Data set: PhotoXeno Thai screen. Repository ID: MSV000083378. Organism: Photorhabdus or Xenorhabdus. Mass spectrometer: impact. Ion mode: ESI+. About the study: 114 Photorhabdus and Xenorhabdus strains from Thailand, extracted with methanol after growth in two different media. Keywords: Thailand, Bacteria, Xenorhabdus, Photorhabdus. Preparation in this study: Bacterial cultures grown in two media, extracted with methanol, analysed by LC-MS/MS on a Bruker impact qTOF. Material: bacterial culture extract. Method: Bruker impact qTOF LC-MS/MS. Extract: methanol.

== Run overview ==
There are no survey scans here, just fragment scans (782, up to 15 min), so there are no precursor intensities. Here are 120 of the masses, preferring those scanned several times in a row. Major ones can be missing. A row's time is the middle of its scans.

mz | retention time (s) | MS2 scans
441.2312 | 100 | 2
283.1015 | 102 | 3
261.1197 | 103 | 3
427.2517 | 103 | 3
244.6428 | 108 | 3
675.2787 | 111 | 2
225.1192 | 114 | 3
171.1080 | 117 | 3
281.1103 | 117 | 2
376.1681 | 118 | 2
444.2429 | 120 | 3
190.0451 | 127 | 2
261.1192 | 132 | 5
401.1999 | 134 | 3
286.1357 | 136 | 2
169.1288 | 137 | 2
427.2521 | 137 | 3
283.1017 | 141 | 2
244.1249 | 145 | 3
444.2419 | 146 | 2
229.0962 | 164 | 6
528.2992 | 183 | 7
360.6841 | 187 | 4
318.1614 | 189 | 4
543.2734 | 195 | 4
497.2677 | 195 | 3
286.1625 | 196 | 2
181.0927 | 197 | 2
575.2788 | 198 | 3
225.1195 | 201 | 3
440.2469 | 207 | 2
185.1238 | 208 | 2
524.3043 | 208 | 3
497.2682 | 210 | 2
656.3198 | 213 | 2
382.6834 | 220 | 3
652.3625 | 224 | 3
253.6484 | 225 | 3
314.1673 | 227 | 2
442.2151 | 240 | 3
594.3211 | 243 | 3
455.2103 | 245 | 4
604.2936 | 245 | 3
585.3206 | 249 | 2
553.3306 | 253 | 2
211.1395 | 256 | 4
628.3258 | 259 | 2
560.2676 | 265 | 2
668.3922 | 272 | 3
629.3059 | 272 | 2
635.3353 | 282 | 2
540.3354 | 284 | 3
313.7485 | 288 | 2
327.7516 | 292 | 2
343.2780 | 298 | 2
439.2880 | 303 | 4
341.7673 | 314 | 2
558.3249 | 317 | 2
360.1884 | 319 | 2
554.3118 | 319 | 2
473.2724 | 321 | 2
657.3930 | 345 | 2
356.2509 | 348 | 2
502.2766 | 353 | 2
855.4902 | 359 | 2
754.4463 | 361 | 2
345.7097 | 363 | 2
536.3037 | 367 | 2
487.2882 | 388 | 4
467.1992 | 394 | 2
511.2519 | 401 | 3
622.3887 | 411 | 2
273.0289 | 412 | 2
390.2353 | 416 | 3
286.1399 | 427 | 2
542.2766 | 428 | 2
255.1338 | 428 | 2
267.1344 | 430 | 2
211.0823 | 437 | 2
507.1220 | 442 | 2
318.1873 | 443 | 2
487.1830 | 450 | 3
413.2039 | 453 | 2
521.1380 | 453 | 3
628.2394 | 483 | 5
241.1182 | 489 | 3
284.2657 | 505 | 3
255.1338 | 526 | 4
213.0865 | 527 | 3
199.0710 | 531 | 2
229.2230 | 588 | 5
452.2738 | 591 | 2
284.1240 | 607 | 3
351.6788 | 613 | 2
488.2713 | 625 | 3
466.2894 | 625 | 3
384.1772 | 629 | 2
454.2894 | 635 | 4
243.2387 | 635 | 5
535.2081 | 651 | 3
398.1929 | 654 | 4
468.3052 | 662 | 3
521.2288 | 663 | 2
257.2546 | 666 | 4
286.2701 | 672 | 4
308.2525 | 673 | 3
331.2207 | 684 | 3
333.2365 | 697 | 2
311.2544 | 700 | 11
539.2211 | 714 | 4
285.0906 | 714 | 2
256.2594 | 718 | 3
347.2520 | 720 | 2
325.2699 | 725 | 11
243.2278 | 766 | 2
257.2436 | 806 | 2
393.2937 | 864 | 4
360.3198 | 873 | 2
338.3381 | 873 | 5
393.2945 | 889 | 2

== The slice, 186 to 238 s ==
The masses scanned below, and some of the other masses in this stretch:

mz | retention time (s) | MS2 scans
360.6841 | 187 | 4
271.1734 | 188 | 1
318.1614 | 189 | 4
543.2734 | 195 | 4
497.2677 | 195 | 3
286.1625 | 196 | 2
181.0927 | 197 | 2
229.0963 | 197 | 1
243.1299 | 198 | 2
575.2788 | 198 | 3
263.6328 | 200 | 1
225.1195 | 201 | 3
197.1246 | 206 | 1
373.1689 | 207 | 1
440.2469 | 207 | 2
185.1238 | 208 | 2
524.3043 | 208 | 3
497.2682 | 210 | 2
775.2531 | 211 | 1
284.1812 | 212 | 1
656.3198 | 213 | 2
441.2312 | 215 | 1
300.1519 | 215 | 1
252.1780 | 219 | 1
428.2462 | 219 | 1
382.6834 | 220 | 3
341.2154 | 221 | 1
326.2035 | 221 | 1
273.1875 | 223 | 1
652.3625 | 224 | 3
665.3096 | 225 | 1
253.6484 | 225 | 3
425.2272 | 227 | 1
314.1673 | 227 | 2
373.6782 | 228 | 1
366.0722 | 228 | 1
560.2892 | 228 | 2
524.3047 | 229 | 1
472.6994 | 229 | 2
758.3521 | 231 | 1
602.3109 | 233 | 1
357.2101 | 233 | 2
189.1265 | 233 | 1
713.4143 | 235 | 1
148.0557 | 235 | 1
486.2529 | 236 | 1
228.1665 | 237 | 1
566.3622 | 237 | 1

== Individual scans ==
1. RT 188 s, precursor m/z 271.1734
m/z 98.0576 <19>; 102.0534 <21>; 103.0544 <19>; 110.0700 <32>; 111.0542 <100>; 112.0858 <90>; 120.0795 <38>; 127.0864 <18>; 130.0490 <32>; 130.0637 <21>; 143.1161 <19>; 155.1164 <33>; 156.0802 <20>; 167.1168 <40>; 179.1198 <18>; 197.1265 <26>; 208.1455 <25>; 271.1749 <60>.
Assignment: Best formula C12H22N4O3 as [M+H]+; not identified further.
Peak formulas, by exact mass:
  102.0534 C4H8NO2+
  103.0544 C8H7+
  110.0700 C5H8N3+
  111.0542 C5H7N2O+
  112.0858 C5H10N3+
  127.0864 C6H11N2O+
  130.0490 C5H8NO3+
  130.0637 C9H8N+
  143.1161 C7H15N2O+
  155.1164 C8H15N2O+
  156.0802 C11H10N+
  167.1168 C9H15N2O+
  197.1265 C10H17N2O2+
  208.1455 C11H18N3O+
  271.1749 C12H23N4O3+ (precursor)

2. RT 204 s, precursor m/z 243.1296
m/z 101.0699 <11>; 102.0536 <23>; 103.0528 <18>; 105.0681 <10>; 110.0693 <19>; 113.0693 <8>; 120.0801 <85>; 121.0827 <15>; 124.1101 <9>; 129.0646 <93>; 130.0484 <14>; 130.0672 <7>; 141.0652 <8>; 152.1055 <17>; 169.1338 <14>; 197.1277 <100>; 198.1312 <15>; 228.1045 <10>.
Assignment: C11H19N2O4+; most likely C11H18N2O4 as [M+H]+. No structure assigned. This scan alone may not settle the call. Estimated probability 0.79.
Peak formulas, by exact mass:
  101.0699 C4H9N2O+
  102.0536 C4H8NO2+
  103.0528 C8H7+
  105.0681 C8H9+
  113.0693 C5H9N2O+
  124.1101 C8H14N+
  129.0646 C5H9N2O2+
  130.0484 C5H8NO3+
  141.0652 C6H9N2O2+
  152.1055 C9H14NO+
  169.1338 C9H17N2O+
  197.1277 C10H17N2O2+

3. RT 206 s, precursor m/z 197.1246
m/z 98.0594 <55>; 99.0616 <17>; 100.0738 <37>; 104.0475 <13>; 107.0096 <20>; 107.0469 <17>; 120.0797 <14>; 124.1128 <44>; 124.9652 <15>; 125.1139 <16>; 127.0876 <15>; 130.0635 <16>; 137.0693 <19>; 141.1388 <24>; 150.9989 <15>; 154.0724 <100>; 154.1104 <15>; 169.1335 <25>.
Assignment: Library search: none. No formula scored well. By mass alone: 141.1388 C8H17N2+, 124.1128 C8H14N+.

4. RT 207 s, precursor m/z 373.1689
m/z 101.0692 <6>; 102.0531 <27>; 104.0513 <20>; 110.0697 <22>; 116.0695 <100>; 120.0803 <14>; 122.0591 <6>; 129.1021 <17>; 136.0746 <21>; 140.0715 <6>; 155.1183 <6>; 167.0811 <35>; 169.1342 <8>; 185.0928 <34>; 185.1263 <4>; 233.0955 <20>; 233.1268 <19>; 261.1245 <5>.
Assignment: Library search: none. No formula scored well. By mass alone: 169.1342 C9H17N2O+, 140.0715 C7H10NO2+, 116.0695 C5H10NO2+, 102.0531 C4H8NO2+, 101.0692 C4H9N2O+.

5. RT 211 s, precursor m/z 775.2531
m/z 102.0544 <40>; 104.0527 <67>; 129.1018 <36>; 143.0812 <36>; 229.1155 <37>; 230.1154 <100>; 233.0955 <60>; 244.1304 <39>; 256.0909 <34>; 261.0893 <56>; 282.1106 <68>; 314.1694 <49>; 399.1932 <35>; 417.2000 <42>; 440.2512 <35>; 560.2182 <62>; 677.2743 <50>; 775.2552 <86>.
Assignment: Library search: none. No formula scored well. Mass differences fit H3PO4 to 677.2743. By mass alone: 102.0544 C4H8NO2+.

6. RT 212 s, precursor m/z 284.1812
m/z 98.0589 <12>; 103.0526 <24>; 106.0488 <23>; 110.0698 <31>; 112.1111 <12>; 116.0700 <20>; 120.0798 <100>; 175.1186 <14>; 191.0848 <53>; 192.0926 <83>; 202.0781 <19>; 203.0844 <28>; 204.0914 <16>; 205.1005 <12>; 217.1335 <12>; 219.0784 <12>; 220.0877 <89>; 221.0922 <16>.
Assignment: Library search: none. No formula scored well. By mass alone: 116.0700 C5H10NO2+, 112.1111 C7H14N+, 106.0488 C3H8NO3+.

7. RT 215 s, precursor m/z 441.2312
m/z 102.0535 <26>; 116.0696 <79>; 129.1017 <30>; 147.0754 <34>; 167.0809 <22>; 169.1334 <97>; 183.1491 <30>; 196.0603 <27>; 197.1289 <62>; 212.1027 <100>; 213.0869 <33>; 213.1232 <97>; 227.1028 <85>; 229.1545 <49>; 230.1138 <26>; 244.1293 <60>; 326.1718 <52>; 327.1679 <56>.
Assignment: C20H33N4O7+; most likely C20H32N4O7 as [M+H]+. No structure assigned. This scan alone may not settle the call. Estimated probability 0.92.
Peak formulas, by exact mass:
  102.0535 C4H8NO2+
  116.0696 C5H10NO2+
  129.1017 C6H13N2O+
  147.0754 C5H11N2O3+
  167.0809 C8H11N2O2+
  169.1334 C9H17N2O+
  183.1491 C10H19N2O+
  196.0603 C9H10NO4+
  197.1289 C10H17N2O2+
  212.1027 C9H14N3O3+
  213.0869 C9H13N2O4+
  213.1232 C10H17N2O3+
  229.1545 C11H21N2O3+

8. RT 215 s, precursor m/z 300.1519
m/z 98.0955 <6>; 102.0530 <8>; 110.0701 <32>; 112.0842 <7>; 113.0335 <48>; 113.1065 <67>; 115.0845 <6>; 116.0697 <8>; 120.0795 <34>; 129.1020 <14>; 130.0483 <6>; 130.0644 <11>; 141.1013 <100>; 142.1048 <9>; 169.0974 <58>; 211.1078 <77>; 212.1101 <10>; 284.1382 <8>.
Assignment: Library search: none. Ranked ion formulas (unconfirmed): C13H22N3O5+ 0.09. By mass alone: 116.0697 C5H10NO2+, 115.0845 C5H11N2O+, 113.1065 C6H13N2+, 102.0530 C4H8NO2+, 98.0955 C6H12N+.

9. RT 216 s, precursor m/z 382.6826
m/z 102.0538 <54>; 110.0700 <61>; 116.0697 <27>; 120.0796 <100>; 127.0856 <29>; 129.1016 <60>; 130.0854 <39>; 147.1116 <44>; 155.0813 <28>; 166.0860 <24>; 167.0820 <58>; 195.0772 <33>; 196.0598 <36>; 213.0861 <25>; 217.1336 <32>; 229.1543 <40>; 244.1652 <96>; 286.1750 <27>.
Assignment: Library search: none. No formula scored well. By mass alone: 116.0697 C5H10NO2+, 102.0538 C4H8NO2+.

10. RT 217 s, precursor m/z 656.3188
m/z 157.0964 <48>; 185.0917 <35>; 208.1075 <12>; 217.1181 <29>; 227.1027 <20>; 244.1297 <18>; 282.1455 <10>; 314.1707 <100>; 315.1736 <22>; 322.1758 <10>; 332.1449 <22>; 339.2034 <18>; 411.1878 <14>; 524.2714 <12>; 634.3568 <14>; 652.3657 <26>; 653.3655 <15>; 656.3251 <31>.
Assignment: C28H46N7O11+; most likely C28H45N7O11 as [M+H]+. No structure assigned. Estimated probability 0.84. Likely class: Polypeptides.
Candidates for C28H45N7O11 [M+H]+, with the chance of each:
  CCC(C)C(NC(=O)C(CCC(=O)O)NC(=O)C1CCCN1C(=O)C1CCCN1C(=O)C(N)CO)C(=O)NC(CC(N)=O)C(=O)O 0.19
  other 0.81
Peak formulas, by exact mass:
  157.0964 C7H13N2O2+
  185.0917 C8H13N2O3+
  208.1075 C10H14N3O2+
  524.2714 C24H38N5O8+
  656.3251 C28H46N7O11+ (precursor)

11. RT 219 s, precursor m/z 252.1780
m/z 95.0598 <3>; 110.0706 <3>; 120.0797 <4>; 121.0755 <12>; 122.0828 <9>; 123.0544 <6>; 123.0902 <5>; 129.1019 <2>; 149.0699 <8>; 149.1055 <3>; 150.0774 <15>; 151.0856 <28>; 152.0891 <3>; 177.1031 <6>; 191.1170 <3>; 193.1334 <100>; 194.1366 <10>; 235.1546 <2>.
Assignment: Tentative composition C12H22N5O+. This scan alone may not settle the call. Estimated probability 0.53.
Candidates for C12H21N5O [M+H]+, with the chance of each:
  CC(C)C1C(=O)C(CCCNC(=N)N)=NC=C1N 0.10
  CCC(C)c1ncc(CCCNC(=N)N)[nH]c1=O (in silico) 0.04
  Arglecin, CC(C)Cc1ncc(CCCNC(=N)N)[nH]c1=O 0.03
  other 0.83
Peak formulas, by exact mass:
  121.0755 C7H9N2+
  123.0544 C6H7N2O+
  123.0902 C7H11N2+
  149.0699 C8H9N2O+
  150.0774 C6H8N5+
  151.0856 C8H11N2O+
  177.1031 C10H13N2O+
  193.1334 C11H17N2O+

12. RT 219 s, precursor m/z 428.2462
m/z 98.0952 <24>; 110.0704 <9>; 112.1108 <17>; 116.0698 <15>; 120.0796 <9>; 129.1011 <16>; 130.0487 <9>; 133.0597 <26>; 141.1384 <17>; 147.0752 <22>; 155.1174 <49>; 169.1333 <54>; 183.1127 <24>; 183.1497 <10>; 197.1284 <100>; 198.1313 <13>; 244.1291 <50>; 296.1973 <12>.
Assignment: C19H34N5O6+; most likely C19H33N5O6 as [M+H]+. No structure assigned. This scan alone may not settle the call. Estimated probability 0.84.
Peak formulas, by exact mass:
  98.0952 C6H12N+
  110.0704 C5H8N3+
  112.1108 C7H14N+
  116.0698 C5H10NO2+
  129.1011 C6H13N2O+
  130.0487 C5H8NO3+
  133.0597 C4H9N2O3+
  141.1384 C8H17N2+
  147.0752 C5H11N2O3+
  155.1174 C8H15N2O+
  169.1333 C9H17N2O+
  183.1127 C9H15N2O2+
  183.1497 C10H19N2O+
  197.1284 C10H17N2O2+
  244.1291 C10H18N3O4+
  296.1973 C15H26N3O3+

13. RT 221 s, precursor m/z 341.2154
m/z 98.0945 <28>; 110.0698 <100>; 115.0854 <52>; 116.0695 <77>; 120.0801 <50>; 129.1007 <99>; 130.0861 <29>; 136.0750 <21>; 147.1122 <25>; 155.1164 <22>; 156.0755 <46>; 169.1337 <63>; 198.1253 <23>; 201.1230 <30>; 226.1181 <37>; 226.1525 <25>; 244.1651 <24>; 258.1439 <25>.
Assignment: Tentative composition C16H29N4O4+. Estimated probability 0.56.
Candidates for C16H28N4O4 [M+H]+, with the chance of each:
  Pro-Lys-Pro, NCCCCC(NC(=O)C1CCCN1)C(=O)N1CCCC1C(=O)O 0.20
  prolylprolyllysine, NCCCCC(NC(=O)C1CCCN1C(=O)C1CCCN1)C(=O)O 0.04
  other 0.76
Peak formulas, by exact mass:
  98.0945 C6H12N+
  110.0698 C5H8N3+
  115.0854 C5H11N2O+
  116.0695 C5H10NO2+
  129.1007 C6H13N2O+
  130.0861 C6H12NO2+
  136.0750 C8H10NO+
  147.1122 C6H15N2O2+
  155.1164 C8H15N2O+
  156.0755 C6H10N3O2+
  169.1337 C9H17N2O+
  198.1253 C14H16N+
  201.1230 C9H17N2O3+
  226.1181 C10H16N3O3+
  226.1525 C11H20N3O2+
  244.1651 C11H22N3O3+
  258.1439 C11H20N3O4+

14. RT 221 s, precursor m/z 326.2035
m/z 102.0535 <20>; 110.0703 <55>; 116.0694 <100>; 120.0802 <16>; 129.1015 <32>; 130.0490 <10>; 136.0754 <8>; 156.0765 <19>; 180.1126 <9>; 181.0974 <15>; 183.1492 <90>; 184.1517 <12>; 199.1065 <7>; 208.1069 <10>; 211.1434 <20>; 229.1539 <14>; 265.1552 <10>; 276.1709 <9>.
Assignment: C16H28N3O4+; most likely C16H27N3O4 as [M+H]+. No structure assigned. Estimated probability 0.81.
Peak formulas, by exact mass:
  102.0535 C4H8NO2+
  110.0703 C5H8N3+
  116.0694 C5H10NO2+
  129.1015 C6H13N2O+
  130.0490 C5H8NO3+
  136.0754 C8H10NO+
  156.0765 C6H10N3O2+
  180.1126 C9H14N3O+
  181.0974 C9H13N2O2+
  183.1492 C10H19N2O+
  199.1065 C9H15N2O3+
  208.1069 C10H14N3O2+
  211.1434 C11H19N2O2+
  229.1539 C11H21N2O3+
  265.1552 C14H21N2O3+
  276.1709 C15H22N3O2+

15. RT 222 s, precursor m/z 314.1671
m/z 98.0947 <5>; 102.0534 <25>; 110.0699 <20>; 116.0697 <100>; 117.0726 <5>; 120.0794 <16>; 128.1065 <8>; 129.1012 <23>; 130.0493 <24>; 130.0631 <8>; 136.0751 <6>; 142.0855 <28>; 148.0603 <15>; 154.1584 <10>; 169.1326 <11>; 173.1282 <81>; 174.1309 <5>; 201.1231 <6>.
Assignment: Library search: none. Ranked ion formulas (unconfirmed): C14H24N3O5+ 0.09. By mass alone: 154.1584 C10H20N+, 116.0697 C5H10NO2+, 102.0534 C4H8NO2+.

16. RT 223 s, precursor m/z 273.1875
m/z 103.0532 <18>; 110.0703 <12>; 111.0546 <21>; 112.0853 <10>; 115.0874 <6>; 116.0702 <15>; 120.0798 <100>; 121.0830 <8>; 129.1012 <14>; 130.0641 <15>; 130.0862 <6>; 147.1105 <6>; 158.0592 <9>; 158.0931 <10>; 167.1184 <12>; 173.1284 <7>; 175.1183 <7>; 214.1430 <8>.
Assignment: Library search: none. No formula scored well. By mass alone: 147.1105 C6H15N2O2+.

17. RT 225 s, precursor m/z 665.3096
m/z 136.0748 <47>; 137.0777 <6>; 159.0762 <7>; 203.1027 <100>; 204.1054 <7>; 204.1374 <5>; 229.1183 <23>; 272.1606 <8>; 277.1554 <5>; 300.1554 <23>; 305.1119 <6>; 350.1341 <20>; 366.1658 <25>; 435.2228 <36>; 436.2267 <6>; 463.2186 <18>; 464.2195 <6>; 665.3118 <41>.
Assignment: C30H45N6O11+; most likely C30H44N6O11 as [M+H]+. No structure assigned. Estimated probability 0.77.
Peak formulas, by exact mass:
  136.0748 C8H10NO+
  159.0762 C6H11N2O3+
  204.1374 C13H18NO+
  665.3118 C30H45N6O11+ (precursor)

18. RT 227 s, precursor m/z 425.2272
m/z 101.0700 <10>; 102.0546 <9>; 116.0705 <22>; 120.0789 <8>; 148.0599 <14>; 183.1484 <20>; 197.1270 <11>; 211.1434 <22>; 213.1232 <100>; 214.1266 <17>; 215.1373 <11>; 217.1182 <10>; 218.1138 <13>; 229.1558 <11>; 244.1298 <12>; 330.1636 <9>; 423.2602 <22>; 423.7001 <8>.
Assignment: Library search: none. No formula scored well. By mass alone: 116.0705 C5H10NO2+, 102.0546 C4H8NO2+, 101.0700 C4H9N2O+.

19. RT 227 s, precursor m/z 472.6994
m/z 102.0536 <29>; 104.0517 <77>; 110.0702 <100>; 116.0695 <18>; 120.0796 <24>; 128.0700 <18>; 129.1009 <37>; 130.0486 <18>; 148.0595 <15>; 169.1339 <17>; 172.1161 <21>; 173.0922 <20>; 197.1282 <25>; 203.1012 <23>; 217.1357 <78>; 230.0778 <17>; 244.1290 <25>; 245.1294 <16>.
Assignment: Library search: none. No formula scored well. By mass alone: 116.0695 C5H10NO2+, 102.0536 C4H8NO2+.

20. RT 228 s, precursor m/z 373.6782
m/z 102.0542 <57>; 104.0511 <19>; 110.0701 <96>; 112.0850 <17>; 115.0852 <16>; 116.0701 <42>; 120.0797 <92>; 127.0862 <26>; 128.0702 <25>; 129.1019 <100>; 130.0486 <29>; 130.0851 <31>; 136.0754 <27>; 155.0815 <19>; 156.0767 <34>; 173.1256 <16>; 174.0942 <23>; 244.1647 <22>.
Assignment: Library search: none. No formula scored well. By mass alone: 116.0701 C5H10NO2+, 115.0852 C5H11N2O+, 102.0542 C4H8NO2+.

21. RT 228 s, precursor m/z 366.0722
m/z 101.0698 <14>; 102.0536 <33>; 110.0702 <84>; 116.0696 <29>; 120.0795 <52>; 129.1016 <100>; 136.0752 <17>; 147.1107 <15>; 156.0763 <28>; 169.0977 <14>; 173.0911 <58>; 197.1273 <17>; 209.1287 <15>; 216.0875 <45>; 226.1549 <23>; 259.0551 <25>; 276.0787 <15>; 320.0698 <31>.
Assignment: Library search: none. Ranked ion formulas (unconfirmed): C15H16N3O6S+ 0.75. If right, neutral C15H15N3O6S, [M+H]+. Assuming C15H16N3O6S+: fragment formulas: 320.0698 C14H14N3O4S+, 276.0787 C13H14N3O2S+, 259.0551 C13H11N2O2S+, 156.0763 C6H10N3O2+, 136.0752 C8H10NO+, 116.0696 C5H10NO2+, 110.0702 C5H8N3+, 102.0536 C4H8NO2+, 101.0698 C4H9N2O+. Mass differences fit CH2O2 to 320.0698.

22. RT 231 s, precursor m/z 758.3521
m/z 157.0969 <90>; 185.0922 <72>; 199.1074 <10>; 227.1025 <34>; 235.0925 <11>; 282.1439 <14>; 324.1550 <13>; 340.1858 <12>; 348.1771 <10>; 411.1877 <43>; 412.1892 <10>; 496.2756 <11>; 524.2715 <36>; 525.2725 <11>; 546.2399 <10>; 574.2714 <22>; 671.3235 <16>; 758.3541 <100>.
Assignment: Tentative composition C32H52N7O14+. Estimated probability 0.68.
Peak formulas, by exact mass:
  157.0969 C7H13N2O2+
  185.0922 C8H13N2O3+
  199.1074 C9H15N2O3+
  671.3235 C29H47N6O12+
  758.3541 C32H52N7O14+ (precursor)

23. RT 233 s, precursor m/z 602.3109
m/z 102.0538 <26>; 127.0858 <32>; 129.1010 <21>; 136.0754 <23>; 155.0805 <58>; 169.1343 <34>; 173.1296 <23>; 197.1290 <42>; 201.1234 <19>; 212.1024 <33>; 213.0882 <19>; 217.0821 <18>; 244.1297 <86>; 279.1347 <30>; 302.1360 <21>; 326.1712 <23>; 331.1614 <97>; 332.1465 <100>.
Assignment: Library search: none. No formula scored well. By mass alone: 169.1343 C9H17N2O+, 102.0538 C4H8NO2+.

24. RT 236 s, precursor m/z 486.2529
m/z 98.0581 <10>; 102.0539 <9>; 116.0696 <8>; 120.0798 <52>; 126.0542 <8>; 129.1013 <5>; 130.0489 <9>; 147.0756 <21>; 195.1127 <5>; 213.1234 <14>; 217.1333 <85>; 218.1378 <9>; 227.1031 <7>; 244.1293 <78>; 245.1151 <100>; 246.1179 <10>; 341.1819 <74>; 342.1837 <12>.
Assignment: Tentative composition C21H36N5O8+. This spectrum alone may not be enough to confirm it. Estimated probability 0.50.
Peak formulas, by exact mass:
  102.0539 C4H8NO2+
  116.0696 C5H10NO2+
  126.0542 C6H8NO2+
  129.1013 C6H13N2O+
  130.0489 C5H8NO3+
  147.0756 C5H11N2O3+
  195.1127 C10H15N2O2+
  213.1234 C10H17N2O3+
  217.1333 C13H17N2O+
  245.1151 C15H17O3+

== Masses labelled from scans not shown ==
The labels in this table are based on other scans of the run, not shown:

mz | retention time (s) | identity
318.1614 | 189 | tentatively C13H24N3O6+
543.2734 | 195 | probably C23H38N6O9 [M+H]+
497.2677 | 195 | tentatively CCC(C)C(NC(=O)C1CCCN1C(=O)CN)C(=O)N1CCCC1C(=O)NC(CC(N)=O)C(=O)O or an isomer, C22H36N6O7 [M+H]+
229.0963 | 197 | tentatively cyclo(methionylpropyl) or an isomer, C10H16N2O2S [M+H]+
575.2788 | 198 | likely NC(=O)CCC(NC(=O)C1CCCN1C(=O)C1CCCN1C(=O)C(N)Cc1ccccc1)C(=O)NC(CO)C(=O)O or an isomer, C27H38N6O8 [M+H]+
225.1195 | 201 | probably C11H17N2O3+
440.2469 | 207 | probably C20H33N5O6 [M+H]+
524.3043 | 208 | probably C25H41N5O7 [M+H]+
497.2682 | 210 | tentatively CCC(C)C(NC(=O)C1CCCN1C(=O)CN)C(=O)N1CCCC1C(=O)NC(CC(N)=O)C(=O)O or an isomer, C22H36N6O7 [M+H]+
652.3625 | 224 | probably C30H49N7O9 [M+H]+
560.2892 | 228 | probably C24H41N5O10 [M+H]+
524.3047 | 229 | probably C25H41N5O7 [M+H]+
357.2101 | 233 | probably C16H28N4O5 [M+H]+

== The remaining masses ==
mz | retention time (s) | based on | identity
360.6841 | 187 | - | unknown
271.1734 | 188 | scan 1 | probably C12H22N4O3 [M+H]+
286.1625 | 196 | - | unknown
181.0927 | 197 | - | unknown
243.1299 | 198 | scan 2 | probably C11H18N2O4 [M+H]+
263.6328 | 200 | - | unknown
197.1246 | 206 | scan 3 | unknown
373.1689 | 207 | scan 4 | unknown
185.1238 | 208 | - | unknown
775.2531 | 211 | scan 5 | unknown
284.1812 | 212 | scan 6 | unknown
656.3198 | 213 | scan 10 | probably C28H45N7O11 [M+H]+
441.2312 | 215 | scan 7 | probably C20H32N4O7 [M+H]+
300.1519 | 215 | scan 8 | unknown
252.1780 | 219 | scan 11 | tentatively C12H22N5O+
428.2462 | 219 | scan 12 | probably C19H33N5O6 [M+H]+
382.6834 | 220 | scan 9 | unknown
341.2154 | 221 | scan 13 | tentatively C16H29N4O4+
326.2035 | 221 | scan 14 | probably C16H27N3O4 [M+H]+
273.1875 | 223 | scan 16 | unknown
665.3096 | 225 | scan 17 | probably C30H44N6O11 [M+H]+
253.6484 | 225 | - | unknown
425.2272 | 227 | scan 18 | unknown
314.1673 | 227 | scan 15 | unknown
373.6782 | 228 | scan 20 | unknown
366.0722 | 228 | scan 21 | unknown
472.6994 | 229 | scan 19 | unknown
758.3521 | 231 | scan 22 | tentatively C32H52N7O14+
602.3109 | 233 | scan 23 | unknown
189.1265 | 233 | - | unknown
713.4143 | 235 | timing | probably [2M+H]+ of the molecule that gives 357.2101 (C16H28N4O5)
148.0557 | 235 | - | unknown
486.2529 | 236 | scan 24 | tentatively C21H36N5O8+
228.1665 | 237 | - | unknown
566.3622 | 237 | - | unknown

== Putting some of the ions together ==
- At 233 s, 2 masses probably come from one molecule, C16H28N4O5: 357.2101 [M+H]+ and 713.4143 [2M+H]+.